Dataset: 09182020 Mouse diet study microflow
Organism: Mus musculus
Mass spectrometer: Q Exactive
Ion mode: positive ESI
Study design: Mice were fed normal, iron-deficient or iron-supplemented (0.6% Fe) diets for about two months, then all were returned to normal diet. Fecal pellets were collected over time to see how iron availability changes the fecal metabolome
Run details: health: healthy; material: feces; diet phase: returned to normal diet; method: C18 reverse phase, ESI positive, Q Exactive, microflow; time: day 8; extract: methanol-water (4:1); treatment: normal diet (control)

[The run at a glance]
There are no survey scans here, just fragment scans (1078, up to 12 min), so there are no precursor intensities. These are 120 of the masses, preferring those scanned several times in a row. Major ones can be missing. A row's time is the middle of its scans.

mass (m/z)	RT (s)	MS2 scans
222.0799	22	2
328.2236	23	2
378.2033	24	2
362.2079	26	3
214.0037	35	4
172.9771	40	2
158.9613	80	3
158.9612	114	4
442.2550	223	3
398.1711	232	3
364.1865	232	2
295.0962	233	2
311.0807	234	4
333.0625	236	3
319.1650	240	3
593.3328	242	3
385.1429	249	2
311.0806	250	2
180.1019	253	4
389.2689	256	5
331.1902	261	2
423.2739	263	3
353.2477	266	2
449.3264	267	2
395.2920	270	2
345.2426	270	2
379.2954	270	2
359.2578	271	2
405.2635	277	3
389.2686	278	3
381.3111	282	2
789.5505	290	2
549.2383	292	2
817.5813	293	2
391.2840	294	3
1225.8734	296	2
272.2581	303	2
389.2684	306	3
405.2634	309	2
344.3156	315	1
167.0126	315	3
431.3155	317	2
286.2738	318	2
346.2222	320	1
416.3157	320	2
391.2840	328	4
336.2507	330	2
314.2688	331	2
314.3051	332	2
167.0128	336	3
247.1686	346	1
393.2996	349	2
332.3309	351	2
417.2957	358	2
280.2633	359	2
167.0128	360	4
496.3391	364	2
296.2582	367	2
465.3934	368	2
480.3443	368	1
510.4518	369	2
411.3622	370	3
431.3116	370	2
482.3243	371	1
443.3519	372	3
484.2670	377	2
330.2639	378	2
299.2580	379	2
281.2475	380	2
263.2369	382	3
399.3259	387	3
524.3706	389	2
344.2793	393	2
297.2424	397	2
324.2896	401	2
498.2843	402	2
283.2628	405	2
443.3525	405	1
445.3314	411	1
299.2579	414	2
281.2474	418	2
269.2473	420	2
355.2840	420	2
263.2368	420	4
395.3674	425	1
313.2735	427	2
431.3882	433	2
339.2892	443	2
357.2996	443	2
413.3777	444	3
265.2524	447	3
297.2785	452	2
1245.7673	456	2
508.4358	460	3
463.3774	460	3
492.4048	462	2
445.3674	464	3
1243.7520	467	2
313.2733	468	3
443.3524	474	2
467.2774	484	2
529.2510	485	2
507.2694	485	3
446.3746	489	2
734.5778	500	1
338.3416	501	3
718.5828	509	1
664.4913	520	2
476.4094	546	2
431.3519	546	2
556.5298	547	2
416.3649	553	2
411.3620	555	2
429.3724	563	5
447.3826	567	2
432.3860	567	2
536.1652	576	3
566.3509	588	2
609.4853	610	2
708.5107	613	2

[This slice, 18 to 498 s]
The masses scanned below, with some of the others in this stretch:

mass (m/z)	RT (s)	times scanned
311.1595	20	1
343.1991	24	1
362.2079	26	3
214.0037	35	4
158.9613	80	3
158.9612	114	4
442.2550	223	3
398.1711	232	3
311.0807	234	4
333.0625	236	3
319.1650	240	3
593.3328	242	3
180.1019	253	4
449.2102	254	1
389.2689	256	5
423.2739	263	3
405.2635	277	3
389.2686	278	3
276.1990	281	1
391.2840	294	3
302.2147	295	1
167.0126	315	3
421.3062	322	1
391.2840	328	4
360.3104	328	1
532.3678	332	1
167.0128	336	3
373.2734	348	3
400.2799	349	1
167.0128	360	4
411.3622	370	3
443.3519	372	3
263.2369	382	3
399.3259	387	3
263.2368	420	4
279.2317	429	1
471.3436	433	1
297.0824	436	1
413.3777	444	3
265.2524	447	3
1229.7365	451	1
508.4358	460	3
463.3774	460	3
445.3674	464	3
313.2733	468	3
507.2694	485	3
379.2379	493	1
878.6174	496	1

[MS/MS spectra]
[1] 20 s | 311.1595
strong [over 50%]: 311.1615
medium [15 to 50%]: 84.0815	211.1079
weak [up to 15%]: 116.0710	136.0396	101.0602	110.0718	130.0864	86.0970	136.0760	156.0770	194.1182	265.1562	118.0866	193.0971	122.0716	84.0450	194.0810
Best ion formula, uncertain: C15H23N2O5+. This spectrum alone may not be enough to confirm it.
Fragment ions:
84.0450: C4H6NO+
84.0815: C5H10N+
86.0970: C5H12N+
101.0602: C5H9O2+
116.0710: C5H10NO2+
118.0866: C5H12NO2+
130.0864: C6H12NO2+
136.0396: C7H6NO2+
136.0760: C8H10NO+
193.0971: C10H13N2O2+
194.0810: C10H12NO3+
194.1182: C11H16NO2+
211.1079: C10H15N2O3+
311.1615: precursor

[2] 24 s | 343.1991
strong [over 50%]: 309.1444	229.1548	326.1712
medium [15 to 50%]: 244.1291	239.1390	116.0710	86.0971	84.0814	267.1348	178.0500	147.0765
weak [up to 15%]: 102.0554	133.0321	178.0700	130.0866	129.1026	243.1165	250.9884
Best ion formula, uncertain: C15H27N4O5+.
Fragment ions:
84.0814: C5H10N+
86.0971: C5H12N+
102.0554: C4H8NO2+
116.0710: C5H10NO2+
129.1026: C6H13N2O+
130.0866: C6H12NO2+
147.0765: C5H11N2O3+
178.0500: C9H8NO3+
229.1548: C11H21N2O3+
239.1390: C12H19N2O3+
244.1291: C10H18N3O4+ (loss of C5H9NO)
267.1348: C13H19N2O4+ (loss of C2H8N2O)
326.1712: C15H24N3O5+ (loss of NH3)

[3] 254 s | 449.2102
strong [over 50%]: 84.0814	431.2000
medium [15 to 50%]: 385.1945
Ranked ion formulas (unconfirmed): C23H33N2O5S+ 0.84. If right, neutral C23H32N2O5S, [M+H]+. Assuming C23H33N2O5S+: fragments: 431.2000 C23H31N2O4S+, 385.1945 C22H29N2O2S+, 84.0814 C5H10N+. Mass differences fit H2O to 431.2000, CH2O2 + H2O to 385.1945.

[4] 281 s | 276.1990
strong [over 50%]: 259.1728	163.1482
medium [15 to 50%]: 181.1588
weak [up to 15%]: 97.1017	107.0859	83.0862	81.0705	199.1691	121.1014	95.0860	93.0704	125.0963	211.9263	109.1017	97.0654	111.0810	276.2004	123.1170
Ranked ion formulas (unconfirmed): C14H30NO2S+ 0.89. If right, neutral C14H29NO2S, [M+H]+. Assuming C14H30NO2S+: assigned product ions: 259.1728 C14H27O2S+, 199.1691 C12H23O2+, 181.1588 C12H21O+, 163.1482 C12H19+, 125.0963 C8H13O+, 123.1170 C9H15+, 111.0810 C7H11O+, 109.1017 C8H13+, 107.0859 C8H11+, 97.1017 C7H13+, 97.0654 C6H9O+, 95.0860 C7H11+, 93.0704 C7H9+, 83.0862 C6H11+, 81.0705 C6H9+. Mass differences fit NH3 to 259.1728.

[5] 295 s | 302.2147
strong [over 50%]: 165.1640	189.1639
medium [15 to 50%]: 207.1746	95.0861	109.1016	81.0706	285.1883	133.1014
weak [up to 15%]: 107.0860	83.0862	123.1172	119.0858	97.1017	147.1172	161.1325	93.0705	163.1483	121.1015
Best ion formula, uncertain: C16H32NO2S+.
Fragment ions:
81.0706: C6H9+
83.0862: C6H11+
93.0705: C7H9+
95.0861: C7H11+
97.1017: C7H13+
107.0860: C8H11+
109.1016: C8H13+
119.0858: C9H11+
123.1172: C9H15+
133.1014: C10H13+
147.1172: C11H15+
161.1325: C12H17+
163.1483: C12H19+
165.1640: C12H21+
189.1639: C14H21+
207.1746: C14H23O+
285.1883: C16H29O2S+ (loss of NH3)

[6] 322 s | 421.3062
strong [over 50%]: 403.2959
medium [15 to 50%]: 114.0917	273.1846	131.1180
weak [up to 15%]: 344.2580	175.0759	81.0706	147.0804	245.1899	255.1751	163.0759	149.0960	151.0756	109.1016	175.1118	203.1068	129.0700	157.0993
Composition C27H42NaO2+; not identified further. This ion alone may not settle the call.

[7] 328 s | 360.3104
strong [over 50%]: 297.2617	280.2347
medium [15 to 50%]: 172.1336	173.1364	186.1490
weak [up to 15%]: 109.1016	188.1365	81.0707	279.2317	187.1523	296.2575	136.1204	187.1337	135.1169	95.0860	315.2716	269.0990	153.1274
Best ion formula, uncertain: C20H42NO4+. Much of the strong signal is not assigned to this ion.

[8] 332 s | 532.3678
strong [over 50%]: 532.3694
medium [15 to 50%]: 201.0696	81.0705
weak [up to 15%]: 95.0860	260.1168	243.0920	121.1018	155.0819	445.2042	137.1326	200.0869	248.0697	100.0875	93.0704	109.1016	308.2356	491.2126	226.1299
Ion C29H50N5O2S+, likely [M+H]+ of C29H49N5O2S; structure open.
Possible structures for C29H49N5O2S [M+H]+ (probability):
CC(C)=CCCC(C)=CCCC(C)=CCCC(C)=CCSCC1NC(=O)C(CCCN=C(N)N)NC1=O (in silico) (10%)
other (90%)
Fragment ions:
81.0705: C6H9+
93.0704: C7H9+
95.0860: C7H11+
100.0875: C4H10N3+
109.1016: C8H13+
137.1326: C10H17+
155.0819: C7H11N2O2+
226.1299: C9H16N5O2+
532.3694: precursor

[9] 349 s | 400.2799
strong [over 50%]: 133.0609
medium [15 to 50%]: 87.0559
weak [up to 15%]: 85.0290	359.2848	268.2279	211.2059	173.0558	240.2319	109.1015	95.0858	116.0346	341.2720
Likely CCCCCCCCCCCCCC(=O)NCC(=O)NC(CC(N)=O)C(=O)O or a close isomer (C20H37N3O5, [M+H]+).
Fragment ions:
85.0290: C4H5O2+
87.0559: C3H7N2O+
95.0858: C7H11+
109.1015: C8H13+
133.0609: C4H9N2O3+
173.0558: C6H9N2O4+
211.2059: C14H27O+
240.2319: C15H30NO+
268.2279: C16H30NO2+

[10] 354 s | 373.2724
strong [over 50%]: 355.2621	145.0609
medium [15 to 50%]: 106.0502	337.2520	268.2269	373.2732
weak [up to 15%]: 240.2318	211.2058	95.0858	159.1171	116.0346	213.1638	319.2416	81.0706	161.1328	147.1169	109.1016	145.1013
Best ion formula, uncertain: C24H37O3+.

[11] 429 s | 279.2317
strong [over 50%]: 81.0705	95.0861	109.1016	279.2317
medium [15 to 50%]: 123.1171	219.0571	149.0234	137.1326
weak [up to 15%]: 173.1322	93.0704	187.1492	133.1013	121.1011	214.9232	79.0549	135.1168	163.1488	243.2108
Probably FA 18:3, C18H30O2, as [M+H]+.
Fragment ions:
79.0549: C6H7+
81.0705: C6H9+
93.0704: C7H9+
95.0861: C7H11+
109.1016: C8H13+
123.1171: C9H15+
133.1013: C10H13+
135.1168: C10H15+
137.1326: C10H17+
163.1488: C12H19+
243.2108: C18H27+ (loss of 2 H2O)
279.2317: precursor

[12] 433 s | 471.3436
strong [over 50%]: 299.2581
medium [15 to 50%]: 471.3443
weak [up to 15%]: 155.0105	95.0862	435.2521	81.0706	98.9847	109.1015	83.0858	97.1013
Ranked ion formulas (unconfirmed): C28H48NaO4+ 0.10. Low-mass fragments fit 95.0862 C7H11+.

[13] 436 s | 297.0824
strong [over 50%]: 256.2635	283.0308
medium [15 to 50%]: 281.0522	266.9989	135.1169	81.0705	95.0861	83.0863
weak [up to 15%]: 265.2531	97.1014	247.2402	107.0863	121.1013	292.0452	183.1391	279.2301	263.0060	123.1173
Likely metal adduct ion.

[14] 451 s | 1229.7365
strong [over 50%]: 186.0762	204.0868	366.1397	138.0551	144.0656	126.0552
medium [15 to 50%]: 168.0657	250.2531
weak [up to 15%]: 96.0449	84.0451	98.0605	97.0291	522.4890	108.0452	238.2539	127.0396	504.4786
Best ion formula, uncertain: C59H109N2O24+.
Fragment ions:
84.0451: C4H6NO+
96.0449: C5H6NO+
97.0291: C5H5O2+
98.0605: C5H8NO+
126.0552: C6H8NO2+
138.0551: C7H8NO2+
144.0656: C6H10NO3+
168.0657: C8H10NO3+
186.0762: C8H12NO4+
204.0868: C8H14NO5+
250.2531: C17H32N+
366.1397: C14H24NO10+

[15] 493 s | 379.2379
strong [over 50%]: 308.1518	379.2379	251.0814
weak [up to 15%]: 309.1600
[M+H]+ of C24H30N2O2; best candidate, uncertain: 1,4-bis(pentylamino)anthracene-9,10-dione, CCCCCNc1ccc(NCCCCC)c2c1C(=O)c1ccccc1C2=O.
Possible structures for C24H30N2O2 [M+H]+ (probability):
1,4-bis(pentylamino)anthracene-9,10-dione, CCCCCNc1ccc(NCCCCC)c2c1C(=O)c1ccccc1C2=O (50%)
1,4-bis(3-methylbutylamino)anthracene-9,10-dione, CC(C)CCNc1ccc(NCCC(C)C)c2c1C(=O)c1ccccc1C2=O (10%)
other (40%)
Fragment ions:
251.0814: C15H11N2O2+
308.1518: C19H20N2O2+•
309.1600: C19H21N2O2+ (loss of C5H10)
379.2379: precursor

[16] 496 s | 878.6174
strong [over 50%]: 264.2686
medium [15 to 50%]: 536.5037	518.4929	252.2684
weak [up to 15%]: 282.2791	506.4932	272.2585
Tentatively the lipid Hex2Cer 34:1;O3 (C46H87NO14, [M+H]+).
Fragment ions:
252.2684: C17H34N+
264.2686: C18H34N+
272.2585: C16H34NO2+
282.2791: C18H36NO+
506.4932: C33H64NO2+
518.4929: C34H64NO2+
536.5037: C34H66NO3+

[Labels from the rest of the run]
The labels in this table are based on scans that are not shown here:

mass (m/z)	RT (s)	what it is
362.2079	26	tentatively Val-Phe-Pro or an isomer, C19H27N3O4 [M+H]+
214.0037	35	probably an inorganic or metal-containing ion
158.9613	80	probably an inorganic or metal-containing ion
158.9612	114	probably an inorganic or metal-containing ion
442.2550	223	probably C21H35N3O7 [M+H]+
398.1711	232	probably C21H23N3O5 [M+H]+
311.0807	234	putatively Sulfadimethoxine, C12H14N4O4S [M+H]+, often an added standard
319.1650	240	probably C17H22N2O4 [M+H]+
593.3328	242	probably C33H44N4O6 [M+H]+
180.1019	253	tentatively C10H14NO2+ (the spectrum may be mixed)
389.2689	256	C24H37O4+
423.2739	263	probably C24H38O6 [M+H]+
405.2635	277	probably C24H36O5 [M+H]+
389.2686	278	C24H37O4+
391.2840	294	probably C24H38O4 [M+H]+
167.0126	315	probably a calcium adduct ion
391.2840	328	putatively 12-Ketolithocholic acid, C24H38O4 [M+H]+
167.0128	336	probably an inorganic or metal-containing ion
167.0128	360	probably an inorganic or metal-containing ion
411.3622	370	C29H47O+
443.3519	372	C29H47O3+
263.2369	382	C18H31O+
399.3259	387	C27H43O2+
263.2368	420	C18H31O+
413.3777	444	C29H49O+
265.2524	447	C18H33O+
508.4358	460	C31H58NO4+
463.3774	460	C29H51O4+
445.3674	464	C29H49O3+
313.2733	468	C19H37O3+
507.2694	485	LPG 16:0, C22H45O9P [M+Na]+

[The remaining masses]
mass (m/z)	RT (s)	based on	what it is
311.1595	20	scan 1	tentatively C15H23N2O5+
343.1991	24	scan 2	tentatively C15H27N4O5+
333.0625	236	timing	probably [M+Na]+ of the molecule that gives 311.0807 (putatively Sulfadimethoxine), often an added standard
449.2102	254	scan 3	not assigned
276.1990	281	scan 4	not assigned
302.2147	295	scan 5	tentatively C16H32NO2S+
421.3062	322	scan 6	probably C27H42NaO2+
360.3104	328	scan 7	tentatively C20H42NO4+ (the spectrum may be mixed)
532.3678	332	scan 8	probably C29H49N5O2S [M+H]+
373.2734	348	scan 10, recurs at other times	tentatively C24H37O3+ (perhaps background, or a peak's tail)
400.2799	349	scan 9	likely CCCCCCCCCCCCCC(=O)NCC(=O)NC(CC(N)=O)C(=O)O or an isomer, C20H37N3O5 [M+H]+
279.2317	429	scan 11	likely FA 18:3, C18H30O2 [M+H]+
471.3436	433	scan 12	not assigned
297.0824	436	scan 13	probably a metal adduct ion
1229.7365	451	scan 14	tentatively C59H109N2O24+
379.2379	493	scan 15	tentatively 1,4-bis(pentylamino)anthracene-9,10-dione, C24H30N2O2 [M+H]+, usually a lab contaminant
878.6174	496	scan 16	tentatively Hex2Cer 34:1;O3, C46H87NO14 [M+H]+

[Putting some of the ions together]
- At 234 s, 2 masses probably come from one molecule, putatively Sulfadimethoxine (C12H14N4O4S), often an added standard: 311.0807 [M+H]+ and 333.0625 [M+Na]+.